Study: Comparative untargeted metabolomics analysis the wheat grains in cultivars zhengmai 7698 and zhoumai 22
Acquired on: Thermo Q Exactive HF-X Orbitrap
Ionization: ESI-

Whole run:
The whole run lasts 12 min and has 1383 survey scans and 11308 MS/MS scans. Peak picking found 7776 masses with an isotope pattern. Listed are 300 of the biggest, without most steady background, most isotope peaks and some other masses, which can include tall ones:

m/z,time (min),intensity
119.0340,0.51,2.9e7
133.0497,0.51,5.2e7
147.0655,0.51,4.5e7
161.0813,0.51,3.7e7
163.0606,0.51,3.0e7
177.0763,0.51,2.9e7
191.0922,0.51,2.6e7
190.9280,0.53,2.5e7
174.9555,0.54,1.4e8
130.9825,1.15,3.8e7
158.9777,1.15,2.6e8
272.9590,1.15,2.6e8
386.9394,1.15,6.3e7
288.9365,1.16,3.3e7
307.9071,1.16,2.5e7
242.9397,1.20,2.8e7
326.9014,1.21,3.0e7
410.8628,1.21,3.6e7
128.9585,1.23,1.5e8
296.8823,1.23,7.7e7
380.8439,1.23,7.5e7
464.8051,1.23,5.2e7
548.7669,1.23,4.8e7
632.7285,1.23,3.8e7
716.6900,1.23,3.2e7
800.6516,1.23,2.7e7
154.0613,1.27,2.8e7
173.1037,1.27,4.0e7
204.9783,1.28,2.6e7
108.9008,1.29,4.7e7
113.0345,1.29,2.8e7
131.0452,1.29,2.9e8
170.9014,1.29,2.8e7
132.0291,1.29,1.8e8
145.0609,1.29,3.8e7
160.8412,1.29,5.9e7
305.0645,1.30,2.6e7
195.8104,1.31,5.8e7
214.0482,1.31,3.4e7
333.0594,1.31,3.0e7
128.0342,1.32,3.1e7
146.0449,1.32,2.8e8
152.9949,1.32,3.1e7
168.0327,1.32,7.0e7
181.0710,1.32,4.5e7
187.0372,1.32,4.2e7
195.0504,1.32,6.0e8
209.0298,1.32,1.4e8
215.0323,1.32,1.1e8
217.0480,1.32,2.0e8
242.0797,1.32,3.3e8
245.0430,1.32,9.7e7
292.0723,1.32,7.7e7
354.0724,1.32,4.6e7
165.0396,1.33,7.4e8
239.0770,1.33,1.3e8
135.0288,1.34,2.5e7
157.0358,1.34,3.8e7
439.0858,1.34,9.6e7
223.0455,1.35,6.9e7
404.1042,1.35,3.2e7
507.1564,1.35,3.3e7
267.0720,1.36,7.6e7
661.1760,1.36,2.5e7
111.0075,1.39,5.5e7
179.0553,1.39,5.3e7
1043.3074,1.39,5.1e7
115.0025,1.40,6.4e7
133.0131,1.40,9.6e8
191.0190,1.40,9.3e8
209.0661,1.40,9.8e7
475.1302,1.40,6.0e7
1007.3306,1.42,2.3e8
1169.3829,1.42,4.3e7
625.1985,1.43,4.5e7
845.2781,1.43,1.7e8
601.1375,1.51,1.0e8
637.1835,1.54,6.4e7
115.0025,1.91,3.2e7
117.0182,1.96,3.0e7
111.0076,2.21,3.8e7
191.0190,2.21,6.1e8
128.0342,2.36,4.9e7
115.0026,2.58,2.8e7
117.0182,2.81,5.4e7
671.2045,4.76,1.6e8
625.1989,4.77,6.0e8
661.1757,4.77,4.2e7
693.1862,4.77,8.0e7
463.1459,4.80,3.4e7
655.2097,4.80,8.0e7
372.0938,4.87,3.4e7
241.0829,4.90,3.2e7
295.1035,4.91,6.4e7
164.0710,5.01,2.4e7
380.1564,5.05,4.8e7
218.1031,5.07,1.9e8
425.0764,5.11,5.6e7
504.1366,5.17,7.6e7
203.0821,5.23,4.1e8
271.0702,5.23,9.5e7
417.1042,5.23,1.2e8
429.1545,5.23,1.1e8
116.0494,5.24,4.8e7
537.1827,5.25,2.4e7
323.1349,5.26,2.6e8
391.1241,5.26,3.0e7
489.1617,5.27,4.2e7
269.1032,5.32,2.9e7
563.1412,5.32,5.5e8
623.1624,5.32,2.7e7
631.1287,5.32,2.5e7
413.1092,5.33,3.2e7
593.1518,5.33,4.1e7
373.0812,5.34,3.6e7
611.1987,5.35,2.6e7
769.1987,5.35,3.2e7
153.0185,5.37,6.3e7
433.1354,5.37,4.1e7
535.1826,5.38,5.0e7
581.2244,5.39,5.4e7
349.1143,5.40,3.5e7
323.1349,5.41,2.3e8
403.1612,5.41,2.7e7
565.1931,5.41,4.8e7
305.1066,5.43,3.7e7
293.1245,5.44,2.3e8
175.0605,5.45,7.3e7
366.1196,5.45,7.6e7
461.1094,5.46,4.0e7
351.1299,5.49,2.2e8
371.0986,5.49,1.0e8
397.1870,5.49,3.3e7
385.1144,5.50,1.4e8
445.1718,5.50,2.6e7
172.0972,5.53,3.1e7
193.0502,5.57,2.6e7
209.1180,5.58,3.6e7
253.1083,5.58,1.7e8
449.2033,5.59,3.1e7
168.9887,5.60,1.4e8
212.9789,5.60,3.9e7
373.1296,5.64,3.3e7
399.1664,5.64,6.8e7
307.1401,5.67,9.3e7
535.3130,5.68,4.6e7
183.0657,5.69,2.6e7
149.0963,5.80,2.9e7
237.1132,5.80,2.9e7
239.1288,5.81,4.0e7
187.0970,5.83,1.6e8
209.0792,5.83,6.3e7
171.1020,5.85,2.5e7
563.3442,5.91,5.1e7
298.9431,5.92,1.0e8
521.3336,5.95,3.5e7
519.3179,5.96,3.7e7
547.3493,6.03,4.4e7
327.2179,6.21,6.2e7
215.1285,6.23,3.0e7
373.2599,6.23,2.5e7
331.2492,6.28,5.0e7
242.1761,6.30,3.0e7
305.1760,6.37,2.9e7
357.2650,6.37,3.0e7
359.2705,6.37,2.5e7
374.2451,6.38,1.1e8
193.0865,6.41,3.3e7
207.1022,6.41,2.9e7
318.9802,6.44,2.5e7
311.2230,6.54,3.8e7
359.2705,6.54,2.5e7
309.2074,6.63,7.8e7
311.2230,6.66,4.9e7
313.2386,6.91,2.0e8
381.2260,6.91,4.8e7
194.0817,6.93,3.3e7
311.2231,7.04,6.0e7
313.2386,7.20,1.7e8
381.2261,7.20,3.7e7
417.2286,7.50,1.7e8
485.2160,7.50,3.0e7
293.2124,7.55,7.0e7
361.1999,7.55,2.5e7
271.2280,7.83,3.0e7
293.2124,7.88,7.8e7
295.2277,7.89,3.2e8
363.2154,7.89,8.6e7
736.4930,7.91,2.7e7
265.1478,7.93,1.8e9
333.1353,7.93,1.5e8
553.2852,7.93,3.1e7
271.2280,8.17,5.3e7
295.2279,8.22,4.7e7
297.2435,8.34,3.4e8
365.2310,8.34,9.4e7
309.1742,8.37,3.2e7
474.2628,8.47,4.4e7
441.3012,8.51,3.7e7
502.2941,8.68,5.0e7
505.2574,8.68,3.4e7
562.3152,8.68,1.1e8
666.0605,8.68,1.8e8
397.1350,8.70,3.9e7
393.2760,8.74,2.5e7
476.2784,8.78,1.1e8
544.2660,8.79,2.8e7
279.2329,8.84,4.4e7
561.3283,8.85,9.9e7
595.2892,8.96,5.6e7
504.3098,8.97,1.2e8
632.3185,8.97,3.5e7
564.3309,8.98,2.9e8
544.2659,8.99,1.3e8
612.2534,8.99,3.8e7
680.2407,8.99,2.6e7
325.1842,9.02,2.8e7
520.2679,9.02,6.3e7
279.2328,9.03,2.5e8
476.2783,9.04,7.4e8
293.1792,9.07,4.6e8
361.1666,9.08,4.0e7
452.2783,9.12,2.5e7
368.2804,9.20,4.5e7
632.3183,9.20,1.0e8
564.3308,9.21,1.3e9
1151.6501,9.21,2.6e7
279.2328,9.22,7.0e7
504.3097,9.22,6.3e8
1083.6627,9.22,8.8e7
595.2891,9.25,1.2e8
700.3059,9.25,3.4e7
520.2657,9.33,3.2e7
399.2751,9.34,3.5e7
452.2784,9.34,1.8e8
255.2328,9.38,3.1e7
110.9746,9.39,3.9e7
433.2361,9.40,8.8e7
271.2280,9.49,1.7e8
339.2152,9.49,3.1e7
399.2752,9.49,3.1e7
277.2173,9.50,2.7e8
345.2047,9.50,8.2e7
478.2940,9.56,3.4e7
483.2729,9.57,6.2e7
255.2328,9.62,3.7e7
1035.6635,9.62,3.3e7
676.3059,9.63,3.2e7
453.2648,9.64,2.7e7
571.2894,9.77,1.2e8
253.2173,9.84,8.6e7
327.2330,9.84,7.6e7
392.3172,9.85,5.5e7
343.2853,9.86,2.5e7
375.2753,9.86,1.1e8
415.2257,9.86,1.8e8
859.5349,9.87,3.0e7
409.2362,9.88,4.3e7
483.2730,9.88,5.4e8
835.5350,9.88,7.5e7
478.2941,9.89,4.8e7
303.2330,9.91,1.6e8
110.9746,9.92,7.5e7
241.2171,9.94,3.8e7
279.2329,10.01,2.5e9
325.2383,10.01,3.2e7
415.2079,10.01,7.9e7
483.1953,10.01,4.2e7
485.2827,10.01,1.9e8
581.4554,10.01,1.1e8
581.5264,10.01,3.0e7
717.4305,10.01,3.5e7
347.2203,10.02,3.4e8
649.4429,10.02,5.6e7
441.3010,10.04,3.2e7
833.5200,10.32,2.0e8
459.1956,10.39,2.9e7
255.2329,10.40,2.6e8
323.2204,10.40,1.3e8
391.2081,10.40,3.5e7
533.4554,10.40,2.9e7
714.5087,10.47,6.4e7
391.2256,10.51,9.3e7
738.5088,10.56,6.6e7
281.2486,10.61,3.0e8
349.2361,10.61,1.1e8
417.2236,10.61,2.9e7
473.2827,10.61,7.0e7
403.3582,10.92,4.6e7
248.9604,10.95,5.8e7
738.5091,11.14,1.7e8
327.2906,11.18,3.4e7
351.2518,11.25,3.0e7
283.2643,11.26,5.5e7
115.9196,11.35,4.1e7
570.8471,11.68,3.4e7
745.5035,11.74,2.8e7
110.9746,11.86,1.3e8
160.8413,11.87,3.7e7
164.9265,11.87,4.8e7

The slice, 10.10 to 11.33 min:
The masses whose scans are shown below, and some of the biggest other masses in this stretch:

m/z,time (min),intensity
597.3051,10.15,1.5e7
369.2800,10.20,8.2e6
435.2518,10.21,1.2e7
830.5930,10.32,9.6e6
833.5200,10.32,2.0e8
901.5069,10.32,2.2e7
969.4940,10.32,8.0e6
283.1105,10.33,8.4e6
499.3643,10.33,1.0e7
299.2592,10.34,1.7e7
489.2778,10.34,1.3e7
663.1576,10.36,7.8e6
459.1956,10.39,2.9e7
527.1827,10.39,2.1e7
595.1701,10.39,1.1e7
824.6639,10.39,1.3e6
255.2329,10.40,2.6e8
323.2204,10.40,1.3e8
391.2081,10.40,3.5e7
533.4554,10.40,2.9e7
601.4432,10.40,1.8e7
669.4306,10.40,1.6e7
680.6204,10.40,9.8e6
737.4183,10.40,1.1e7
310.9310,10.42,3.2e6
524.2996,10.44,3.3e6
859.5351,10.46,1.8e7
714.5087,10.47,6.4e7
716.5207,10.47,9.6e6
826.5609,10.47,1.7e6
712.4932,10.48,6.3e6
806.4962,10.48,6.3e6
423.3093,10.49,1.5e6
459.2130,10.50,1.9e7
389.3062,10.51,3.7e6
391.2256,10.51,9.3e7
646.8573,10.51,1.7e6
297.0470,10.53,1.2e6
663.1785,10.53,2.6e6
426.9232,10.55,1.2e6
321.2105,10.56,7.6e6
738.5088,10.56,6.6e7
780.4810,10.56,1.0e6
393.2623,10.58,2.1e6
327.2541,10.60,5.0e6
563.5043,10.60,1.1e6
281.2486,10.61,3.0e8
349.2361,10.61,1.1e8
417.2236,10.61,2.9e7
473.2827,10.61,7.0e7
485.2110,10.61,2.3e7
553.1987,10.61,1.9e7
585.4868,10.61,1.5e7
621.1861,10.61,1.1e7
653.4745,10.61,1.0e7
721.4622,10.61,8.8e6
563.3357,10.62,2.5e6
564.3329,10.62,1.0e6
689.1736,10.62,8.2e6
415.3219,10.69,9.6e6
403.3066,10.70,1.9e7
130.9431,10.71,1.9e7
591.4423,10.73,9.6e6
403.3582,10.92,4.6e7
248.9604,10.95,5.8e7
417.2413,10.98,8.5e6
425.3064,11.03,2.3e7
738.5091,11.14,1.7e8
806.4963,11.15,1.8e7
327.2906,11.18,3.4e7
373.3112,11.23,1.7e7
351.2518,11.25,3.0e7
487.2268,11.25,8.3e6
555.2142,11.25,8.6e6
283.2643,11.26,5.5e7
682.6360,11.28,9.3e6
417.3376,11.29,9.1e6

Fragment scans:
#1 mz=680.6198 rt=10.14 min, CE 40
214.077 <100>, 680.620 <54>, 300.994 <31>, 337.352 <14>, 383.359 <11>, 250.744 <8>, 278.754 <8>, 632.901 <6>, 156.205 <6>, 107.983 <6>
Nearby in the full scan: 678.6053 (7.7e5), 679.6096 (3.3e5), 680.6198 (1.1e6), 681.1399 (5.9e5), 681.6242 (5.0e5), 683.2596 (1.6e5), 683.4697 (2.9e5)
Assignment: Tentative composition C42H82NO5-.

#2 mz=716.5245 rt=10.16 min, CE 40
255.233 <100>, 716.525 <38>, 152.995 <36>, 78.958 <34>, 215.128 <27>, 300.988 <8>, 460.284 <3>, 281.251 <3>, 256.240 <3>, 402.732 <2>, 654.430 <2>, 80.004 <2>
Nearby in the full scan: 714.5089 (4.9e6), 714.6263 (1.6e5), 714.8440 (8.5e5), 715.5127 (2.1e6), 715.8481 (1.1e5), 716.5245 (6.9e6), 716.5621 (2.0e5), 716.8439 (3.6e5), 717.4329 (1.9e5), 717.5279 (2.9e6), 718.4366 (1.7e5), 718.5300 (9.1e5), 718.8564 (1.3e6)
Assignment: Composition C39H75NO8P-; not identified further.

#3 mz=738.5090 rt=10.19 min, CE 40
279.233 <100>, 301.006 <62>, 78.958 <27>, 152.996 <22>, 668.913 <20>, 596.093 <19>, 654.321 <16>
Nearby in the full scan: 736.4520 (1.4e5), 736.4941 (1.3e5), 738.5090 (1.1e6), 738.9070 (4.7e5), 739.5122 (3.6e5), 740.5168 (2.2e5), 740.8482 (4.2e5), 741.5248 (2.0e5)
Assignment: Composition C41H73NO8P-; not identified further.

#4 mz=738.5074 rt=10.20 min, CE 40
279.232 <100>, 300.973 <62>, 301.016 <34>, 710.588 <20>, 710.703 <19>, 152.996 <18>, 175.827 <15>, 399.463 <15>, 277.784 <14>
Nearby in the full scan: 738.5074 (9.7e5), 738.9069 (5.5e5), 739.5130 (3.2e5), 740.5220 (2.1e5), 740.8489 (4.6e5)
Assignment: Composition C41H73NO8P-; not identified further. A better scan would help confirm this.

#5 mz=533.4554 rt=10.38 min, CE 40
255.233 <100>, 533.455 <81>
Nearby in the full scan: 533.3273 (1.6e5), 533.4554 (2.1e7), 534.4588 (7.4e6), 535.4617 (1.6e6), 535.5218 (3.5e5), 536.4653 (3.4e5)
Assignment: Composition C32H62NaO4-; not identified further. This ion alone may not settle the call.

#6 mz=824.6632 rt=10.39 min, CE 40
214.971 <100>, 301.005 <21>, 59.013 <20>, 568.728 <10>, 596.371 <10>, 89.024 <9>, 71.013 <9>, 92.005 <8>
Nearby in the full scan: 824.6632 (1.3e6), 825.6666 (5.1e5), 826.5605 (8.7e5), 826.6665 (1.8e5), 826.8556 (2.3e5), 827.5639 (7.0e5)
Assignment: Tentative composition C48H90NO9-.

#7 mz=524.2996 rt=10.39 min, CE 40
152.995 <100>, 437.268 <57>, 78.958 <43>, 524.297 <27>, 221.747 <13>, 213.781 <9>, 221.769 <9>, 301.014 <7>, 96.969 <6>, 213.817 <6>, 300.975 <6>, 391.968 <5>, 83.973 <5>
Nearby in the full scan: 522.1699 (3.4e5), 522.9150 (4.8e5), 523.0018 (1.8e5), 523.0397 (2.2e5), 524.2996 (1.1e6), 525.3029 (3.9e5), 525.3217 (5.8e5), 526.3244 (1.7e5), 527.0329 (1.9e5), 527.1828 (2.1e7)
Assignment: Composition C24H47NO9P-; not identified further. (p = 1.00). Likely class: Glycerophospholipids.
Fragment ions: 78.958 O3P- | 96.969 H2O4P- | 152.995 C3H6O5P- | 524.297 C24H47NO9P- (precursor)

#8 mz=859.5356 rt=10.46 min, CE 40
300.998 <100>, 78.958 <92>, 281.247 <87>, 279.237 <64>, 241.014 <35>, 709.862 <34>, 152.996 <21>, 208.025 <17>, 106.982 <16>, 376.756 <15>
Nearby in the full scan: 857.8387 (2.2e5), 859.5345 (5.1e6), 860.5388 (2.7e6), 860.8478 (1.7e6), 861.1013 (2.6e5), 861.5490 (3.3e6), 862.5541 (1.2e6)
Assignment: C45H80O13P-; most likely C45H81O13P as [M-H]-. No structure assigned. (p = 0.94). Likely class: Glycerophospholipids.
Fragment ions: 78.958 O3P- | 281.247 C18H33O2-

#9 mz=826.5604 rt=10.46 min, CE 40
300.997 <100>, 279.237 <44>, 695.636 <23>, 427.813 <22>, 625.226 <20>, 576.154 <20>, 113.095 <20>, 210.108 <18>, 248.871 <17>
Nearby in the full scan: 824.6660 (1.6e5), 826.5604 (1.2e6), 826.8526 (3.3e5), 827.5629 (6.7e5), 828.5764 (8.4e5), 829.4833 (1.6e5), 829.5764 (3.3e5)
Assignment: Tentative composition C45H81NO10P-. Much of the strong signal is not assigned to this ion.

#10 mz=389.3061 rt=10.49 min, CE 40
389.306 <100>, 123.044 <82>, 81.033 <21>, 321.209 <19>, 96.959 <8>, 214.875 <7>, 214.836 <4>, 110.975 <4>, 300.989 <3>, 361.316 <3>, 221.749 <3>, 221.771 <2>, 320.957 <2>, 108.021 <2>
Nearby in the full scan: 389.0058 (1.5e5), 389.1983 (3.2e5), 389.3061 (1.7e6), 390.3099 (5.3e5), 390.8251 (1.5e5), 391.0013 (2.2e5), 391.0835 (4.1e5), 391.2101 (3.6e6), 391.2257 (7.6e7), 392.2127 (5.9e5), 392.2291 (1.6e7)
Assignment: Tentatively 1-(3,5-dihydroxyphenyl)nonadecan-2-one, CCCCCCCCCCCCCCCCCC(=O)Cc1cc(O)cc(O)c1 or a related isomer (C25H42O3, [M-H]-). (p = 0.57).
Fragment ions: 81.033 C5H5O- | 123.044 C7H7O2- | 389.306 C25H41O3- (precursor)

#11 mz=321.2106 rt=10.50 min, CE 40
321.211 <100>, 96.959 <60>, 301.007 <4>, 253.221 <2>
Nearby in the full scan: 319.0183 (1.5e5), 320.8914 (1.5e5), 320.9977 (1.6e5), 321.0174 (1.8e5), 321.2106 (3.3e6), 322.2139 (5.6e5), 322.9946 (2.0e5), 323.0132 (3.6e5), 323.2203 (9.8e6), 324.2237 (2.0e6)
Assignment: Formula candidates: C16H33O4S-, score 0.74. The first would be C16H34O4S as [M-H]-.

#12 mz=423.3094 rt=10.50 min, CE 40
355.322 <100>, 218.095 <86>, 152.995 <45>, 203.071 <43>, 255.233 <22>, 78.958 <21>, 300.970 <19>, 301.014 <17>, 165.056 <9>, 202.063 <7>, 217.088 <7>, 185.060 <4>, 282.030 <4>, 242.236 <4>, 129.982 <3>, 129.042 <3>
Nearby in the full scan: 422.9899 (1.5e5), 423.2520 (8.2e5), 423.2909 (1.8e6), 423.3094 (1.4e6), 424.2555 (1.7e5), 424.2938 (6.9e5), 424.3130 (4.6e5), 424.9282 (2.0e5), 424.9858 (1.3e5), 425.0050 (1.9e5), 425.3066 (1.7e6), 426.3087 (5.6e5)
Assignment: Tentative composition C23H44NaO5-. This ion alone may not settle the call. The spectrum may be mixed.

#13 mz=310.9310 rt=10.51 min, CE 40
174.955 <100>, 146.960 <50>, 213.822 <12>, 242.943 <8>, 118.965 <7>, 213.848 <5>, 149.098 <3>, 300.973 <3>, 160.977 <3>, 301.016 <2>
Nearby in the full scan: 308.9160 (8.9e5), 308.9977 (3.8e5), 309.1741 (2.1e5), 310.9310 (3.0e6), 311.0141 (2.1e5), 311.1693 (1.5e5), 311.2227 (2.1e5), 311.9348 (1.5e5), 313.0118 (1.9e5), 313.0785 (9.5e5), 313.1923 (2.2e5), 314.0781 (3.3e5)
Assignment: Likely inorganic or metal-containing ion. (p = 0.80)

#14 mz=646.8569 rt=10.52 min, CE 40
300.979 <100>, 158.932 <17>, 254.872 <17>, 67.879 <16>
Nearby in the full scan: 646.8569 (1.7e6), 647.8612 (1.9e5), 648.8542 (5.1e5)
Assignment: Likely inorganic or metal-containing ion. (p = 0.65)

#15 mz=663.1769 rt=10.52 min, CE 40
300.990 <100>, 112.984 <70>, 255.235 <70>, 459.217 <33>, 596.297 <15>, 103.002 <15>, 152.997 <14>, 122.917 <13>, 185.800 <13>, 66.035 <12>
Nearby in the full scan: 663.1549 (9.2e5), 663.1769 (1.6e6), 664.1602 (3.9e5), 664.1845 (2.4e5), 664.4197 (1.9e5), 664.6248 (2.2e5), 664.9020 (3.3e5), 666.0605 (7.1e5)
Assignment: No confident match or formula.

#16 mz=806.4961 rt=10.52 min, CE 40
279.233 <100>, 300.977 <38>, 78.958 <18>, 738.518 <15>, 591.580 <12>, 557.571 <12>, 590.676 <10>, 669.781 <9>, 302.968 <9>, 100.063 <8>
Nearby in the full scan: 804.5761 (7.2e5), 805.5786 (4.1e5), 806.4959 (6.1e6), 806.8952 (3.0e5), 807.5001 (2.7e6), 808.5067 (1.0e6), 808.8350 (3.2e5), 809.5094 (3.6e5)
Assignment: Tentative composition C42H74NNaO10P-. This ion alone may not settle the call.

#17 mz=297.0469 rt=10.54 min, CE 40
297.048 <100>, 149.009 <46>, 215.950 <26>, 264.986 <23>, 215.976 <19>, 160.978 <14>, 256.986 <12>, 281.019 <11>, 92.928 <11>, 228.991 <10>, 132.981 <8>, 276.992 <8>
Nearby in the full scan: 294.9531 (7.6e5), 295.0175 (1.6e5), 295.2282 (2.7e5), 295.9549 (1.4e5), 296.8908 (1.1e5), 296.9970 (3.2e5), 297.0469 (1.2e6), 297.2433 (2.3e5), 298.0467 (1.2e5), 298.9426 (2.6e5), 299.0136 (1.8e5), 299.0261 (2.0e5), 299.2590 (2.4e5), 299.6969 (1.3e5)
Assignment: Likely inorganic or metal-containing ion. (p = 0.65)

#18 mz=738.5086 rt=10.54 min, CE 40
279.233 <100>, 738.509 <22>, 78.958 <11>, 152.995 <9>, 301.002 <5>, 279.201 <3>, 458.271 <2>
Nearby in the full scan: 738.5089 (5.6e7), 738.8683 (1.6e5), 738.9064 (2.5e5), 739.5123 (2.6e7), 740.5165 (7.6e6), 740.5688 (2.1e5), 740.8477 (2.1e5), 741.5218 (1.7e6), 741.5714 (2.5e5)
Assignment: Composition C41H73NO8P-; not identified further.

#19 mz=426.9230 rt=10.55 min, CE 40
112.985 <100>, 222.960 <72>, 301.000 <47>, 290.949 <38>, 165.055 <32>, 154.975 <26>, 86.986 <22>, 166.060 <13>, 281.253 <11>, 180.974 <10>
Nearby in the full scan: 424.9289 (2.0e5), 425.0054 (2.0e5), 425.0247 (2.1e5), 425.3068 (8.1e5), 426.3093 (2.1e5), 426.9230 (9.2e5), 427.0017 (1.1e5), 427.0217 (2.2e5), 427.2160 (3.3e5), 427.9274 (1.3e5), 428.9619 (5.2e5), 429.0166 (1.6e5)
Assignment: Likely inorganic or metal-containing ion. (p = 0.80)

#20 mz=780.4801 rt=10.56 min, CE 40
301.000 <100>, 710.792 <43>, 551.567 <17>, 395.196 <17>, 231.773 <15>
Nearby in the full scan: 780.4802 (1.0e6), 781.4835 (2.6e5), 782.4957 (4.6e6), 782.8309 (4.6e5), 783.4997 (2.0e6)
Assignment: Tentative composition C42H71NO10P-. A better scan would help confirm this.

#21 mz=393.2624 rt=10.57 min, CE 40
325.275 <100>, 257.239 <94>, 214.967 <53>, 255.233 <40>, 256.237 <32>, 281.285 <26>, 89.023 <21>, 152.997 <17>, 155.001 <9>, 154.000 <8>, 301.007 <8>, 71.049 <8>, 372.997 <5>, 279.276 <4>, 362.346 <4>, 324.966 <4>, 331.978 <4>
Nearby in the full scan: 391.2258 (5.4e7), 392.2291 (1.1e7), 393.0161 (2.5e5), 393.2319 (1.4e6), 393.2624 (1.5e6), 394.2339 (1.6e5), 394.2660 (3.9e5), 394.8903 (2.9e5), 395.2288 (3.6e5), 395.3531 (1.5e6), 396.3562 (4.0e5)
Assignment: Unknown. The spectrum may be mixed.

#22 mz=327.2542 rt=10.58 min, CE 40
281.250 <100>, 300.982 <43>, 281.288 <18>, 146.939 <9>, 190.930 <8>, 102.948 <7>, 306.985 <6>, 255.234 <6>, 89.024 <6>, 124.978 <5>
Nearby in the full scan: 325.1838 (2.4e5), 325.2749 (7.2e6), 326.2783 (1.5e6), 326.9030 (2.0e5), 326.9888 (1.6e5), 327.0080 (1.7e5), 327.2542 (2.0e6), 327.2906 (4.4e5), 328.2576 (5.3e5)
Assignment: Tentative composition C19H35O4-.

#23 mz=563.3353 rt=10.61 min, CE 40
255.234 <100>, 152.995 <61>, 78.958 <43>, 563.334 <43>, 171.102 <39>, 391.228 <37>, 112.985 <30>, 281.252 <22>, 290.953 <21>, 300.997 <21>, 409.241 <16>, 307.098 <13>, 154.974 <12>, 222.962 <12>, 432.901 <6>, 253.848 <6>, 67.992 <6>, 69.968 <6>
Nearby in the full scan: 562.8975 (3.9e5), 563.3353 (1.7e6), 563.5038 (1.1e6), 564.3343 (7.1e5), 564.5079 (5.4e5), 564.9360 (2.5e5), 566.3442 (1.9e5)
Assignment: Composition C28H52O9P-; not identified further.

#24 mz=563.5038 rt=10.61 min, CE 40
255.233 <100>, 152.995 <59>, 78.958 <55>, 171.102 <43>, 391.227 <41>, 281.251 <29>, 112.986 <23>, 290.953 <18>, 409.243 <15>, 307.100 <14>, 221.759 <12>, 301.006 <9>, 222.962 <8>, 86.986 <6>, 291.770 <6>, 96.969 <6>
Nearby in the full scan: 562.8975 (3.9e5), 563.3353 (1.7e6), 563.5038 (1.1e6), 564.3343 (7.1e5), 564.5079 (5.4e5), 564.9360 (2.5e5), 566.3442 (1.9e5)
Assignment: Comes out with scan 22, and together they fit one molecule, C18H34O2, as [M+HCOO]- there and [2M-H]- here. The ion is then C36H67O4-.

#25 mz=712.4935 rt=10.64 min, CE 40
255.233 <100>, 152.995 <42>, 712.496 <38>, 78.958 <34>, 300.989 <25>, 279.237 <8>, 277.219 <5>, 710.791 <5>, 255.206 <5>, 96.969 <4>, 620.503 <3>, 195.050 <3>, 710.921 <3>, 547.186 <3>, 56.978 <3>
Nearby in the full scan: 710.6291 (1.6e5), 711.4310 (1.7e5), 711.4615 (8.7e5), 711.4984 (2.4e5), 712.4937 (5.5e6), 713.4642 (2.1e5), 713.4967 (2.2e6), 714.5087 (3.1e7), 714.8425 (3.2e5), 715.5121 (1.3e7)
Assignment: C39H71NO8P-; most likely C39H72NO8P as [M-H]-. No structure assigned.

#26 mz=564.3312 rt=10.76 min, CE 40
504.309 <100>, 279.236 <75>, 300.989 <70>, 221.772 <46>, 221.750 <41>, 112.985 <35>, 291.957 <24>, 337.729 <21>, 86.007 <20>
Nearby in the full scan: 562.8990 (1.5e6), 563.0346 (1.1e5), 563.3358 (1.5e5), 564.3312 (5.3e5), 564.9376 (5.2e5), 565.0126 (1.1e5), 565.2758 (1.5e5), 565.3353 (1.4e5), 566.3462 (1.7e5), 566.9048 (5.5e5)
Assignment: Tentative composition C27H51NO9P-. The spectrum may be mixed.

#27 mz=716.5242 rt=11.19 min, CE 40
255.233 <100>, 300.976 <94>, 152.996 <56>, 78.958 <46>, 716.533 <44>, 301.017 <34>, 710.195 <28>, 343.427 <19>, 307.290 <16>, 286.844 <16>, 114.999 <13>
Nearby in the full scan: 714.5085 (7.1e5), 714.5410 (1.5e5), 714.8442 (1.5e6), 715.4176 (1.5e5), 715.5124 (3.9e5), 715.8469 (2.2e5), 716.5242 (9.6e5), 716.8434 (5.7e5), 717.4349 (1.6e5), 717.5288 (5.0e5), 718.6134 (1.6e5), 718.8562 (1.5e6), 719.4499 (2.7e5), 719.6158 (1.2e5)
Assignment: Tentative composition C39H75NO8P-.

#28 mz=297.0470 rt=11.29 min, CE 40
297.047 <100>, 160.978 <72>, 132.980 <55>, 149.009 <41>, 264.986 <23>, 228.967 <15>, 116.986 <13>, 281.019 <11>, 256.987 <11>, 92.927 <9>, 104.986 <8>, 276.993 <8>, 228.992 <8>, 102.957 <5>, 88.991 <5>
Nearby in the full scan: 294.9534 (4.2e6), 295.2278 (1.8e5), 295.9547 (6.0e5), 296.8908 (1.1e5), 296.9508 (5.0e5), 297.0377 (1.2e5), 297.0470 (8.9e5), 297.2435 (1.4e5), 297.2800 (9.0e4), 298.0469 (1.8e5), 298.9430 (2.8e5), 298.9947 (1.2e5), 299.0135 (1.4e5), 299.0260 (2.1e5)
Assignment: Likely inorganic or metal-containing ion. A better scan would help confirm this. (p = 0.78) The spectrum may be mixed.

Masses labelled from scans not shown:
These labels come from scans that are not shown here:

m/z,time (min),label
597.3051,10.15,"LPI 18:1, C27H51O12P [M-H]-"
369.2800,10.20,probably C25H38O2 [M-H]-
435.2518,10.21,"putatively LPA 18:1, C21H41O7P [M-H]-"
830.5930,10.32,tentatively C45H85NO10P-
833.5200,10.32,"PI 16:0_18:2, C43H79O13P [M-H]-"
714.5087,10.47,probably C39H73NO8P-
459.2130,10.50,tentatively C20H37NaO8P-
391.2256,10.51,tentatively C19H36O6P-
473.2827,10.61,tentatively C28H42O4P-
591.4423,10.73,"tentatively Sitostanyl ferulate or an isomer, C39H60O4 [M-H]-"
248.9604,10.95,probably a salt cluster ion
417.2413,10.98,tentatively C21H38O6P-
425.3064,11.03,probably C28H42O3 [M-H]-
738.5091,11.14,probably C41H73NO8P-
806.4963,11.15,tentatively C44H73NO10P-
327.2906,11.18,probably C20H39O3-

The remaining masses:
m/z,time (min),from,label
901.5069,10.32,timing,probably [M-H+HCOONa]- of the molecule that gives 833.5200 (PI 16:0_18:2)
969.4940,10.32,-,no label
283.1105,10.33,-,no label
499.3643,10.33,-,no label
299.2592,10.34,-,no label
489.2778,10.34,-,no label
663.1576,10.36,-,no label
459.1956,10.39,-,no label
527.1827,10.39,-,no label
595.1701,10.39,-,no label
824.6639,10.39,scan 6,tentatively C48H90NO9-
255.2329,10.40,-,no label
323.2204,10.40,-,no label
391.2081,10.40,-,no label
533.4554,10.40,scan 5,probably C32H62NaO4-
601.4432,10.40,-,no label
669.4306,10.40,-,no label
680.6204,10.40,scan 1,tentatively C42H82NO5-
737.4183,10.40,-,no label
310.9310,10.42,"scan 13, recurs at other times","probably an inorganic or metal-containing ion (perhaps background, or a peak's tail)"
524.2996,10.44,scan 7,C24H47NO9P-
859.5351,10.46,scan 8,probably C45H81O13P [M-H]-
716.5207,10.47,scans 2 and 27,probably C39H75NO8P-
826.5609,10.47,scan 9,tentatively C45H81NO10P- (the spectrum may be mixed)
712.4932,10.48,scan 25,probably C39H72NO8P [M-H]-
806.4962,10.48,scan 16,tentatively C42H74NNaO10P-
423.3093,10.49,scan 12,tentatively C23H44NaO5- (the spectrum may be mixed)
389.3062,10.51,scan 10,"tentatively 1-(3,5-dihydroxyphenyl)nonadecan-2-one or an isomer, C25H42O3 [M-H]-"
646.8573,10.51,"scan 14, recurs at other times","probably an inorganic or metal-containing ion (perhaps background, or a peak's tail)"
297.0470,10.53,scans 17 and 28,probably an inorganic or metal-containing ion
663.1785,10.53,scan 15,no label
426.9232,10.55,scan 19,probably an inorganic or metal-containing ion
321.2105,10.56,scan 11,no label
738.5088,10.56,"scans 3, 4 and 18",probably C41H73NO8P-
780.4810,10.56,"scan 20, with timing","tentatively C42H71NO10P-, though it may just be [M-H+HCOONa]- of the molecule that gives 712.4932 (C39H72NO8P)"
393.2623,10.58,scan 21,no label
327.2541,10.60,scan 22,"tentatively C19H35O4-, which with 349.2361 and 563.5043 fits [M+HCOO]- of C18H34O2"
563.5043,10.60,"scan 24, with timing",probably [2M-H]- of the molecule that gives 327.2541 (tentatively C18H34O2)
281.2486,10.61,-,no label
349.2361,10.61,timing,probably [M-H+HCOONa]- of the molecule that gives 327.2541 (tentatively C18H34O2)
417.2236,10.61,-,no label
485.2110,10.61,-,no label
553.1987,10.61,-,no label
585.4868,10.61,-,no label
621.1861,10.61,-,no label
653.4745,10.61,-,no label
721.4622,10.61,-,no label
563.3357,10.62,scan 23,probably C28H52O9P-
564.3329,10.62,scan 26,tentatively C27H51NO9P- (the spectrum may be mixed)
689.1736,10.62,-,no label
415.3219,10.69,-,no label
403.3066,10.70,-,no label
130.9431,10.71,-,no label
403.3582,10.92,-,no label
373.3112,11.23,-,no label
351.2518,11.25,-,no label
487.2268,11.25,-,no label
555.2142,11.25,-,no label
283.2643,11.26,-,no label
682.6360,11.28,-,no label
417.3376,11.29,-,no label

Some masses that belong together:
- At 10.32 min, 2 masses probably come from one molecule, PI 16:0_18:2 (C43H79O13P): 833.5200 [M-H]- and 901.5069 [M-H+HCOONa]-.
- At 10.60 min, 3 masses probably come from one molecule, C18H34O2: 327.2541 [M+HCOO]-, 349.2361 [M-H+HCOONa]- and 563.5043 [2M-H]-.